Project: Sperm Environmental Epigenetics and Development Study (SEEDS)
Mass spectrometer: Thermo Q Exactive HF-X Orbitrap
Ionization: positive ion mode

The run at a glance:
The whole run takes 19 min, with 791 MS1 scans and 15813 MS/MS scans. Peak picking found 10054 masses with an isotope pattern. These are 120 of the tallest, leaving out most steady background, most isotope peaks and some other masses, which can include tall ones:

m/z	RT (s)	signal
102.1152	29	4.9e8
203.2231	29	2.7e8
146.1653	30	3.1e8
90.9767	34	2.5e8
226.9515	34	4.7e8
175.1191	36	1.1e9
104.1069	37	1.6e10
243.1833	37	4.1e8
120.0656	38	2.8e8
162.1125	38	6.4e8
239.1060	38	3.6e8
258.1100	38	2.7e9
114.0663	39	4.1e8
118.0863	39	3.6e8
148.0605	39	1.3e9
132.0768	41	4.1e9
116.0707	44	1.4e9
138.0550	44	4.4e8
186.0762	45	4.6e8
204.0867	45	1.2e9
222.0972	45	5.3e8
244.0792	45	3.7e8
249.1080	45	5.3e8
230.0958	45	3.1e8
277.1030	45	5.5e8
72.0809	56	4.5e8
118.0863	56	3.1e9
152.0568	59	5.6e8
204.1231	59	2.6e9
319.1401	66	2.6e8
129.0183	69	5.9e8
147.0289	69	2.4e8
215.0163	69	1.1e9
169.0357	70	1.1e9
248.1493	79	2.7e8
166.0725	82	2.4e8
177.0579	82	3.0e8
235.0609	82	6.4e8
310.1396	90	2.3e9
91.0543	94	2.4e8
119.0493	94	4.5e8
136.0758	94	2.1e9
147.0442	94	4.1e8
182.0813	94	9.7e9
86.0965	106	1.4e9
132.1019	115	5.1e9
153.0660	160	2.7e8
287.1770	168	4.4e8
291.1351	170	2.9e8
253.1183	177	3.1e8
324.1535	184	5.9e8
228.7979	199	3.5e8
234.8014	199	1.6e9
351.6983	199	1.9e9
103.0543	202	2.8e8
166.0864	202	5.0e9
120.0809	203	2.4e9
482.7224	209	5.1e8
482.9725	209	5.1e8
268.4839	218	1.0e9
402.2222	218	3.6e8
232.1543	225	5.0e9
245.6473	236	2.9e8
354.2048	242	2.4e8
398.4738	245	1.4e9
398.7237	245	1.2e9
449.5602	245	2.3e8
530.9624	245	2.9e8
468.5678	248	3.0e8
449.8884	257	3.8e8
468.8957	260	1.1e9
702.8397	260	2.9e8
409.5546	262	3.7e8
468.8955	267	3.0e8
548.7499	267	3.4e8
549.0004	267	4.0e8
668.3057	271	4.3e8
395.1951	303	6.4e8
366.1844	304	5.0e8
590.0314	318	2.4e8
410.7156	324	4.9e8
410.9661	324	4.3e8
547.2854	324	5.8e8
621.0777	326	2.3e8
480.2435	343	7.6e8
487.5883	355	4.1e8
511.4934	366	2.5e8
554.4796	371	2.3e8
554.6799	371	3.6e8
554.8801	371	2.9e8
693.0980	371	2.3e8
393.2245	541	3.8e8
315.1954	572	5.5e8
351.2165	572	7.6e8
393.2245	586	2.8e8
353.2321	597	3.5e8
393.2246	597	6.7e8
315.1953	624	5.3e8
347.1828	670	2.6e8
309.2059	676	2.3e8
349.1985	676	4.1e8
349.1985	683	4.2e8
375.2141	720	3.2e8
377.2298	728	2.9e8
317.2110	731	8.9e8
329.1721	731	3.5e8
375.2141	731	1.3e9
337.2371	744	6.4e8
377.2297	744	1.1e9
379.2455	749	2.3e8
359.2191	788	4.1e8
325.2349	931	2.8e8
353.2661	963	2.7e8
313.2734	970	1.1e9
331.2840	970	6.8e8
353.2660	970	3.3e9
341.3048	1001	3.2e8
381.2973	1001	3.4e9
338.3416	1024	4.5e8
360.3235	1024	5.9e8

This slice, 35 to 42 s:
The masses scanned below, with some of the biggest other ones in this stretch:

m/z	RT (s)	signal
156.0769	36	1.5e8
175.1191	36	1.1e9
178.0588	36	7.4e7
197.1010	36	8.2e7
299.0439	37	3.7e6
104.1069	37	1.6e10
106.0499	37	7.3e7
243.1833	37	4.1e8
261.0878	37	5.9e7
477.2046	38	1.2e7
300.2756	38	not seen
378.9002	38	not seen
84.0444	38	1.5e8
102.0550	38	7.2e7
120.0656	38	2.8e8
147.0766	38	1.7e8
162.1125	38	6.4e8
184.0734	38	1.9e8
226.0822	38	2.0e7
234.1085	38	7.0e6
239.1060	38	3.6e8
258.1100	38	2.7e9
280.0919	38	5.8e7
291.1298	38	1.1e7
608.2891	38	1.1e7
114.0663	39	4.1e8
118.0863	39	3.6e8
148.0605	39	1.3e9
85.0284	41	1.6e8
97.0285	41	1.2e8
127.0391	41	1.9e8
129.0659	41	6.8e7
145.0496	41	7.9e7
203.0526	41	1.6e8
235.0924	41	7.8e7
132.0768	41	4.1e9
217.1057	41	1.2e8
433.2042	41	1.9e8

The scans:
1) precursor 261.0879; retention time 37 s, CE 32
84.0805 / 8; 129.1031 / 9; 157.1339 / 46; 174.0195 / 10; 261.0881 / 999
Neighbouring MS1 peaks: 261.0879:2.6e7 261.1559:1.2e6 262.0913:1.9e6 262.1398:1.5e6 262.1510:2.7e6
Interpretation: 4-(2-Hydroxyethyl)-1-piperazineethanesulfonic acid, O=S(=O)(O)CCN1CCN(CCO)CC1; C8H18N2O4S, [M+Na]+. No standard was run. Confidence 0.93.
Candidates for C8H18N2O4S [M+Na]+, with the chance of each:
  4-(2-Hydroxyethyl)-1-piperazineethanesulfonic acid, O=S(=O)(O)CCN1CCN(CCO)CC1 (93%)
  something else (7%)
Peaks:
  84.0805 C5H10N+
  129.1031 C6H13N2O+ (piece *N1CCN(CCO)CC1)
  157.1339 C8H17N2O+ (piece *CCN1CCN(CCO)CC1)
  174.0195 C4H9NNaO3S+
  261.0881 C8H18N2NaO4S+ precursor

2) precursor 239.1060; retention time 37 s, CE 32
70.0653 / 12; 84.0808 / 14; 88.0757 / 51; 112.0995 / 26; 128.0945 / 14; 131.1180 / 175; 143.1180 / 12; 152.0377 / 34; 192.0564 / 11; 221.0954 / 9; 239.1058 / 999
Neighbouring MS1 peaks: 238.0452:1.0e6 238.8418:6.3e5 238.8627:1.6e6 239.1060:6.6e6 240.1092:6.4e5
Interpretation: Comes out with scan 1, and together they fit one molecule, C8H18N2O4S, as [M+Na]+ there and [M+H]+ here. Level 2: 4-(2-Hydroxyethyl)-1-piperazineethanesulfonic acid | C8H18N2O4S | [M+H]+ | O=S(=O)([O-])CCN1CC[NH+](CCO)CC1. Class: Organoheterocyclic compounds / Diazinanes.
Peaks:
  70.0653 C4H8N+
  84.0808 C5H10N+
  88.0757 C4H10NO+
  131.1180 C6H15N2O+
  143.1180 C7H15N2O+
  152.0377 C4H10NO3S+
  221.0954 C8H17N2O3S+
  239.1058 C8H19N2O4S+ precursor

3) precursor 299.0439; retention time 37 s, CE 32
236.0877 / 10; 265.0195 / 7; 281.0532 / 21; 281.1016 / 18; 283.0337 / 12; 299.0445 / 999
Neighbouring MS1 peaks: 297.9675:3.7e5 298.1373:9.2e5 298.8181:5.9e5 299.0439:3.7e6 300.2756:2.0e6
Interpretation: The ion is C8H17KN2NaO4S+. This ion alone may not settle the call.

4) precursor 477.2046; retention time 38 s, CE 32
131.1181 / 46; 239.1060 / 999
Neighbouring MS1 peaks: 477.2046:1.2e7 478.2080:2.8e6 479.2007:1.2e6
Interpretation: The ion is C16H37N4O8S2+. Confidence 0.95. Likely class: Diazinanes.
Peaks:
  131.1181 C6H15N2O+

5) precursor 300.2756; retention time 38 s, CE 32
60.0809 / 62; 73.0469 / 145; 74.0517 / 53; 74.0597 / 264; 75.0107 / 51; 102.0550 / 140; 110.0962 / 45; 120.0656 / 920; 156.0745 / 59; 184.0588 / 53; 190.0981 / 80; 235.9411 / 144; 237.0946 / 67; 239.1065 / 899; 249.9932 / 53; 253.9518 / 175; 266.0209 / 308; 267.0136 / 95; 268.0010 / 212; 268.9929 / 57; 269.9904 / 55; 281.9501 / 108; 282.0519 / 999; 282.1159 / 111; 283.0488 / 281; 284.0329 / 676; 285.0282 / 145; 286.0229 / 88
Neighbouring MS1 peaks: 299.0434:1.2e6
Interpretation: Small ions: 74.0597 C3H8NO+, 60.0809 C3H10N+. Formula: undetermined. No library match.

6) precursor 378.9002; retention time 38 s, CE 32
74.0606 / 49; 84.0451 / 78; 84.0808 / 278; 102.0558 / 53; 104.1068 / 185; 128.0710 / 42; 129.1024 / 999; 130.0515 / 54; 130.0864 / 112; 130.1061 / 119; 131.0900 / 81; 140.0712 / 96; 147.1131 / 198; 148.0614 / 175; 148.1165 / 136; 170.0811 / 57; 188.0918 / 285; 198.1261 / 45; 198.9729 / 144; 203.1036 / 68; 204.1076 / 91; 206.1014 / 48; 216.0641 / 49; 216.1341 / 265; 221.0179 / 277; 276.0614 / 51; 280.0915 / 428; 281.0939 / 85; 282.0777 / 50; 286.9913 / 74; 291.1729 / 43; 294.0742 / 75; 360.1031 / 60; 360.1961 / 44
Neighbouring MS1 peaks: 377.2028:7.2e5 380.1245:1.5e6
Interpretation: Likely inorganic or metal-containing ion. This scan alone may not settle the call. Confidence 0.78.

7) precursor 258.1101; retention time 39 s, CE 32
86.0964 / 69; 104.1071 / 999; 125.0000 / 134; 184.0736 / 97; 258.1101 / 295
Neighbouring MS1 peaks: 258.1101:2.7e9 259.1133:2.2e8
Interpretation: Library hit: Glycero-3-phosphocholine; C8H20NO6P; [M+H]+; C[N+](C)(C)CCOP(=O)([O-])OCC(O)CO. Regioisomers cannot be ruled out by MS2. Class: Glycerophospholipids.
Peaks:
  86.0964 C5H12N+
  104.1071 C5H14NO+
  125.0000 C2H6O4P+
  184.0736 C5H15NO4P+
  258.1101 C8H21NO6P+ precursor

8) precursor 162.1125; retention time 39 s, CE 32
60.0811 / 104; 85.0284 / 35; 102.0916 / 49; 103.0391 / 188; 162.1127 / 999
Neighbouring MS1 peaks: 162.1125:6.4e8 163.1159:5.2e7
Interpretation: The ion is C7H16NO3+. Confidence 1.00.
Peaks:
  60.0811 C3H10N+
  85.0284 C4H5O2+
  102.0916 C5H12NO+
  103.0391 C4H7O3+
  162.1127 C7H16NO3+ precursor

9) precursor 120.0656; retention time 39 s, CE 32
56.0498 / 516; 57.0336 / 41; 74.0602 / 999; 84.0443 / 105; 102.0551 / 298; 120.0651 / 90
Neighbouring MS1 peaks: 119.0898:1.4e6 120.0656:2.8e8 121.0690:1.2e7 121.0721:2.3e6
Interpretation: The ion is C4H10NO3+. Confidence 1.00. Likely class: Carboxylic acids and derivatives.
Peaks:
  56.0498 C3H6N+
  57.0336 C3H5O+
  74.0602 C3H8NO+
  84.0443 C4H6NO+
  102.0551 C4H8NO2+
  120.0651 C4H10NO3+ precursor

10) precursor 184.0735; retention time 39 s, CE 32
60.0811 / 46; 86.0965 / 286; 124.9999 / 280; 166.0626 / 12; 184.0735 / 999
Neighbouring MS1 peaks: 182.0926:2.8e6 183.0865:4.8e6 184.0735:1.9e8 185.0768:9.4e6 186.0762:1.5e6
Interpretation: The ion is C5H15NO4P+. Confidence 1.00.
Peaks:
  60.0811 C3H10N+
  86.0965 C5H12N+
  124.9999 C2H6O4P+
  166.0626 C5H13NO3P+
  184.0735 C5H15NO4P+ precursor

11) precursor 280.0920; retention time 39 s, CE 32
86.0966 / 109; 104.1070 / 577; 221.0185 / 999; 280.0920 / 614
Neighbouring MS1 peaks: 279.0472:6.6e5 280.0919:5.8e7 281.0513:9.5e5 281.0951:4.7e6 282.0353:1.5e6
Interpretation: Appears at about the same time as scan 7, and together they fit one molecule, C8H20NO6P, as [M+H]+ there and [M+Na]+ here. Likely Glycero-3-phosphocholine, C[N+](C)(C)CCOP(=O)([O-])OCC(O)CO (C8H20NO6P, [M+Na]+). Confidence 0.80. Likely class: Glycerophospholipids.
Candidates for C8H20NO6P [M+Na]+, with the chance of each:
  Glycero-3-phosphocholine, C[N+](C)(C)CCOP(=O)([O-])OCC(O)CO (80%)
  something else (20%)
Peaks:
  86.0966 C5H12N+
  104.1070 C5H14NO+ choline
  221.0185 C5H11NaO6P+ (piece *CCOP(=O)([O-])OCC(O)CO)
  280.0920 C8H20NNaO6P+ precursor

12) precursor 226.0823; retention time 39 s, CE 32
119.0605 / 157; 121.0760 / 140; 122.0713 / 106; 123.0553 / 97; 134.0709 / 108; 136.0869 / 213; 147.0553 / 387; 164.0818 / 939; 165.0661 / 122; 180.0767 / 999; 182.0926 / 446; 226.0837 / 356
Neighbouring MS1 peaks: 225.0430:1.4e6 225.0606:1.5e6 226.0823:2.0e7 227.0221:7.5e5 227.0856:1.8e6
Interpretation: The ion is C9H12N3O4+. Confidence 1.00. Likely class: Carboxylic acids and derivatives.
Peaks:
  119.0605 C7H7N2+
  121.0760 C7H9N2+
  122.0713 C6H8N3+
  123.0553 C6H7N2O+
  134.0709 C7H8N3+
  136.0869 C7H10N3+
  147.0553 C8H7N2O+
  164.0818 C8H10N3O+
  165.0661 C8H9N2O2+
  180.0767 C8H10N3O2+
  182.0926 C8H12N3O2+
  226.0837 C9H12N3O4+ precursor

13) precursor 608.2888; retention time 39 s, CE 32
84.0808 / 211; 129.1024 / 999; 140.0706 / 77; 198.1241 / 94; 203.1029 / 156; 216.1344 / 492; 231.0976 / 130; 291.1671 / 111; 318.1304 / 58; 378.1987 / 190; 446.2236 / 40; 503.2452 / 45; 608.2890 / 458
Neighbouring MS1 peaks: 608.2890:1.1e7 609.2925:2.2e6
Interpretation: C23H42N7O12+; most likely C23H41N7O12 as [M+H]+. No structure assigned. Confidence 0.99. Likely class: Carboxylic acids and derivatives.
Peaks:
  84.0808 C5H10N+
  129.1024 C6H13N2O+
  140.0706 C7H10NO2+
  198.1241 C9H16N3O2+
  203.1029 C8H15N2O4+
  216.1344 C9H18N3O3+
  231.0976 C9H15N2O5+
  291.1671 C11H23N4O5+
  378.1987 C14H28N5O7+
  503.2452 C20H35N6O9+
  608.2890 C23H42N7O12+ precursor

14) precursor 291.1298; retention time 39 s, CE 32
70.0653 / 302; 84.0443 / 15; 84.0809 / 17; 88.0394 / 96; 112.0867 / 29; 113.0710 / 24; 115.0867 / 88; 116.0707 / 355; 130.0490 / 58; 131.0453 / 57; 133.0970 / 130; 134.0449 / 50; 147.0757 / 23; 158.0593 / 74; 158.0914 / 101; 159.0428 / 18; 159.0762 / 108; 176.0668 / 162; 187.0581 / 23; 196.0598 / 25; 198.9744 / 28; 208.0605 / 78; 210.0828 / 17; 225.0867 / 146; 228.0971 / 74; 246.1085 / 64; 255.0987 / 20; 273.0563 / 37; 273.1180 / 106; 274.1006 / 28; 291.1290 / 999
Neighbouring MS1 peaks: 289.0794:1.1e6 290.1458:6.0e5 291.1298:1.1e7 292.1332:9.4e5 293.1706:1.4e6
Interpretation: Argininosuccinic acid, N=C(NCCCC(N)C(=O)O)NC(CC(=O)O)C(=O)O; C10H18N4O6, [M+H]+. No standard was run. Confidence 0.97. Likely class: Carboxylic acids and derivatives.
Candidates for C10H18N4O6 [M+H]+, with the chance of each:
  Argininosuccinic acid, N=C(NCCCC(N)C(=O)O)NC(CC(=O)O)C(=O)O (97%)
  something else (3%)
Peaks:
  70.0653 C4H8N+
  84.0443 C4H6NO+
  84.0809 C5H10N+
  88.0394 C3H6NO2+
  112.0867 C5H10N3+
  113.0710 C5H9N2O+
  115.0867 C5H11N2O+
  116.0707 C5H10NO2+ (piece *CCCC(N)C(=O)O)
  131.0453 C4H7N2O3+
  133.0970 C5H13N2O2+ (piece *NCCCC(N)C(=O)O)
  134.0449 C4H8NO4+ (piece *NC(CC(=O)O)C(=O)O)
  147.0757 C5H11N2O3+
  159.0762 C6H11N2O3+
  176.0668 C5H10N3O4+ (piece *NC(=N)NC(CC(=O)O)C(=O)O)
  196.0598 C9H10NO4+
  246.1085 C9H16N3O5+
  291.1290 C10H19N4O6+ precursor

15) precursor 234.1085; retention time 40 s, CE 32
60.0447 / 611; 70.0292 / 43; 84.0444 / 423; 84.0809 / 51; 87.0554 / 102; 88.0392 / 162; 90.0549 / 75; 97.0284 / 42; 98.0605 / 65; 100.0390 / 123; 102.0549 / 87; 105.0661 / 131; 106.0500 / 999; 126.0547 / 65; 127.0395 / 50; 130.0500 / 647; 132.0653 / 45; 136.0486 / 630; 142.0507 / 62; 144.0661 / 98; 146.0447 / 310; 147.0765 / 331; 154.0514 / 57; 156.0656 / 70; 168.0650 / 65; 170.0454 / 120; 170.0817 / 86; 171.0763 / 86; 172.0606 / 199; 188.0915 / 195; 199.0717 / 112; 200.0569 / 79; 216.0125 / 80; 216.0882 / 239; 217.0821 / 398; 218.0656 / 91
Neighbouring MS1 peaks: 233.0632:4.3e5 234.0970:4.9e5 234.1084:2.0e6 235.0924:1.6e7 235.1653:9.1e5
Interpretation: C8H16N3O5+; most likely C8H15N3O5 as [M+H]+. No structure assigned. Confidence 0.97.
Peaks:
  60.0447 C2H6NO+
  70.0292 C3H4NO+
  84.0444 C4H6NO+
  84.0809 C5H10N+
  87.0554 C3H7N2O+
  88.0392 C3H6NO2+
  90.0549 C3H8NO2+
  97.0284 C5H5O2+
  98.0605 C5H8NO+
  100.0390 C4H6NO2+
  102.0549 C4H8NO2+
  105.0661 C3H9N2O2+
  106.0500 C3H8NO3+
  126.0547 C6H8NO2+
  127.0395 C6H7O3+
  130.0500 C5H8NO3+
  132.0653 C5H10NO3+
  142.0507 C6H8NO3+
  144.0661 C6H10NO3+
  146.0447 C5H8NO4+
  147.0765 C5H11N2O3+
  156.0656 C7H10NO3+
  170.0454 C7H8NO4+
  171.0763 C7H11N2O3+
  172.0606 C7H10NO4+
  199.0717 C8H11N2O4+
  217.0821 C8H13N2O5+

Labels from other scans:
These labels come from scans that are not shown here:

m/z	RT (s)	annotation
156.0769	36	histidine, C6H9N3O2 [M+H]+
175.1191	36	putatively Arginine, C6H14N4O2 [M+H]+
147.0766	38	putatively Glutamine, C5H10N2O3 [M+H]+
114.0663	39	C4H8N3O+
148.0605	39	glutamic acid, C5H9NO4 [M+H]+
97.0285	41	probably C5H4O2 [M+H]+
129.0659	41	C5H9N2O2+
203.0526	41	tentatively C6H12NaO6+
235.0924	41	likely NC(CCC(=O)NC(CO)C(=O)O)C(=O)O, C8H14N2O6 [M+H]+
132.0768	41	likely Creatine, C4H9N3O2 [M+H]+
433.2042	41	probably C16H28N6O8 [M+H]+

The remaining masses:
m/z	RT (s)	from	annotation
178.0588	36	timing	probably [M+Na]+ of the molecule that gives 156.0769 (histidine)
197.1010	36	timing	probably [M+Na]+ of the molecule that gives 175.1191 (putatively Arginine)
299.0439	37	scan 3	probably C8H17KN2NaO4S+
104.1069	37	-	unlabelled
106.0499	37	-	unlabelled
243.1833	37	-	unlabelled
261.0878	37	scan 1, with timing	probably [M+Na]+ of the molecule that gives 239.1060 (C8H18N2O4S), usually a lab contaminant
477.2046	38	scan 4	C16H37N4O8S2+
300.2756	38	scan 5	unlabelled
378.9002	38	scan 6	probably an inorganic or metal-containing ion (not in the survey scan, so doubtful)
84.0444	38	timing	probably [M+H-2H2O]+ of the molecule that gives 120.0656 (C4H9NO3)
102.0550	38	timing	probably [M+H-H2O]+ of the molecule that gives 120.0656 (C4H9NO3)
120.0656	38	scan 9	C4H10NO3+, which with 102.0550 and 84.0444 fits [M+H]+ of C4H9NO3
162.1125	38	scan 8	C7H16NO3+
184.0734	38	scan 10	C5H15NO4P+
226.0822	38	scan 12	C9H12N3O4+
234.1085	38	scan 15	probably C8H15N3O5 [M+H]+
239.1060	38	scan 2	putatively 4-(2-Hydroxyethyl)-1-piperazineethanesulfonic acid, C8H18N2O4S [M+H]+, usually a lab contaminant
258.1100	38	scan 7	putatively Glycero-3-phosphocholine, C8H20NO6P [M+H]+
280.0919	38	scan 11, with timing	probably [M+Na]+ of the molecule that gives 258.1100 (putatively Glycero-3-phosphocholine)
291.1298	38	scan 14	Argininosuccinic acid, C10H18N4O6 [M+H]+
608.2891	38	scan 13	probably C23H41N7O12 [M+H]+
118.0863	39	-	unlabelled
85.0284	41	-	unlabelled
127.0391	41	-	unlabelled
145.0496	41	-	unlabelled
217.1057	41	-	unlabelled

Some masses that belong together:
- At 36 s, 2 masses probably come from one molecule, putatively Arginine (C6H14N4O2): 175.1191 [M+H]+ and 197.1010 [M+Na]+.
- At 36 s, 2 masses probably come from one molecule, histidine (C6H9N3O2): 156.0769 [M+H]+ and 178.0588 [M+Na]+.
- At 38 s, 2 masses probably come from one molecule, putatively Glycero-3-phosphocholine (C8H20NO6P): 258.1100 [M+H]+ and 280.0919 [M+Na]+.
- At 38 s, 2 masses probably come from one molecule, putatively 4-(2-Hydroxyethyl)-1-piperazineethanesulfonic acid (C8H18N2O4S), usually a lab contaminant: 239.1060 [M+H]+ and 261.0878 [M+Na]+.
- At 38 s, 3 masses probably come from one molecule, C4H9NO3: 120.0656 [M+H]+, 102.0550 [M+H-H2O]+ and 84.0444 [M+H-2H2O]+.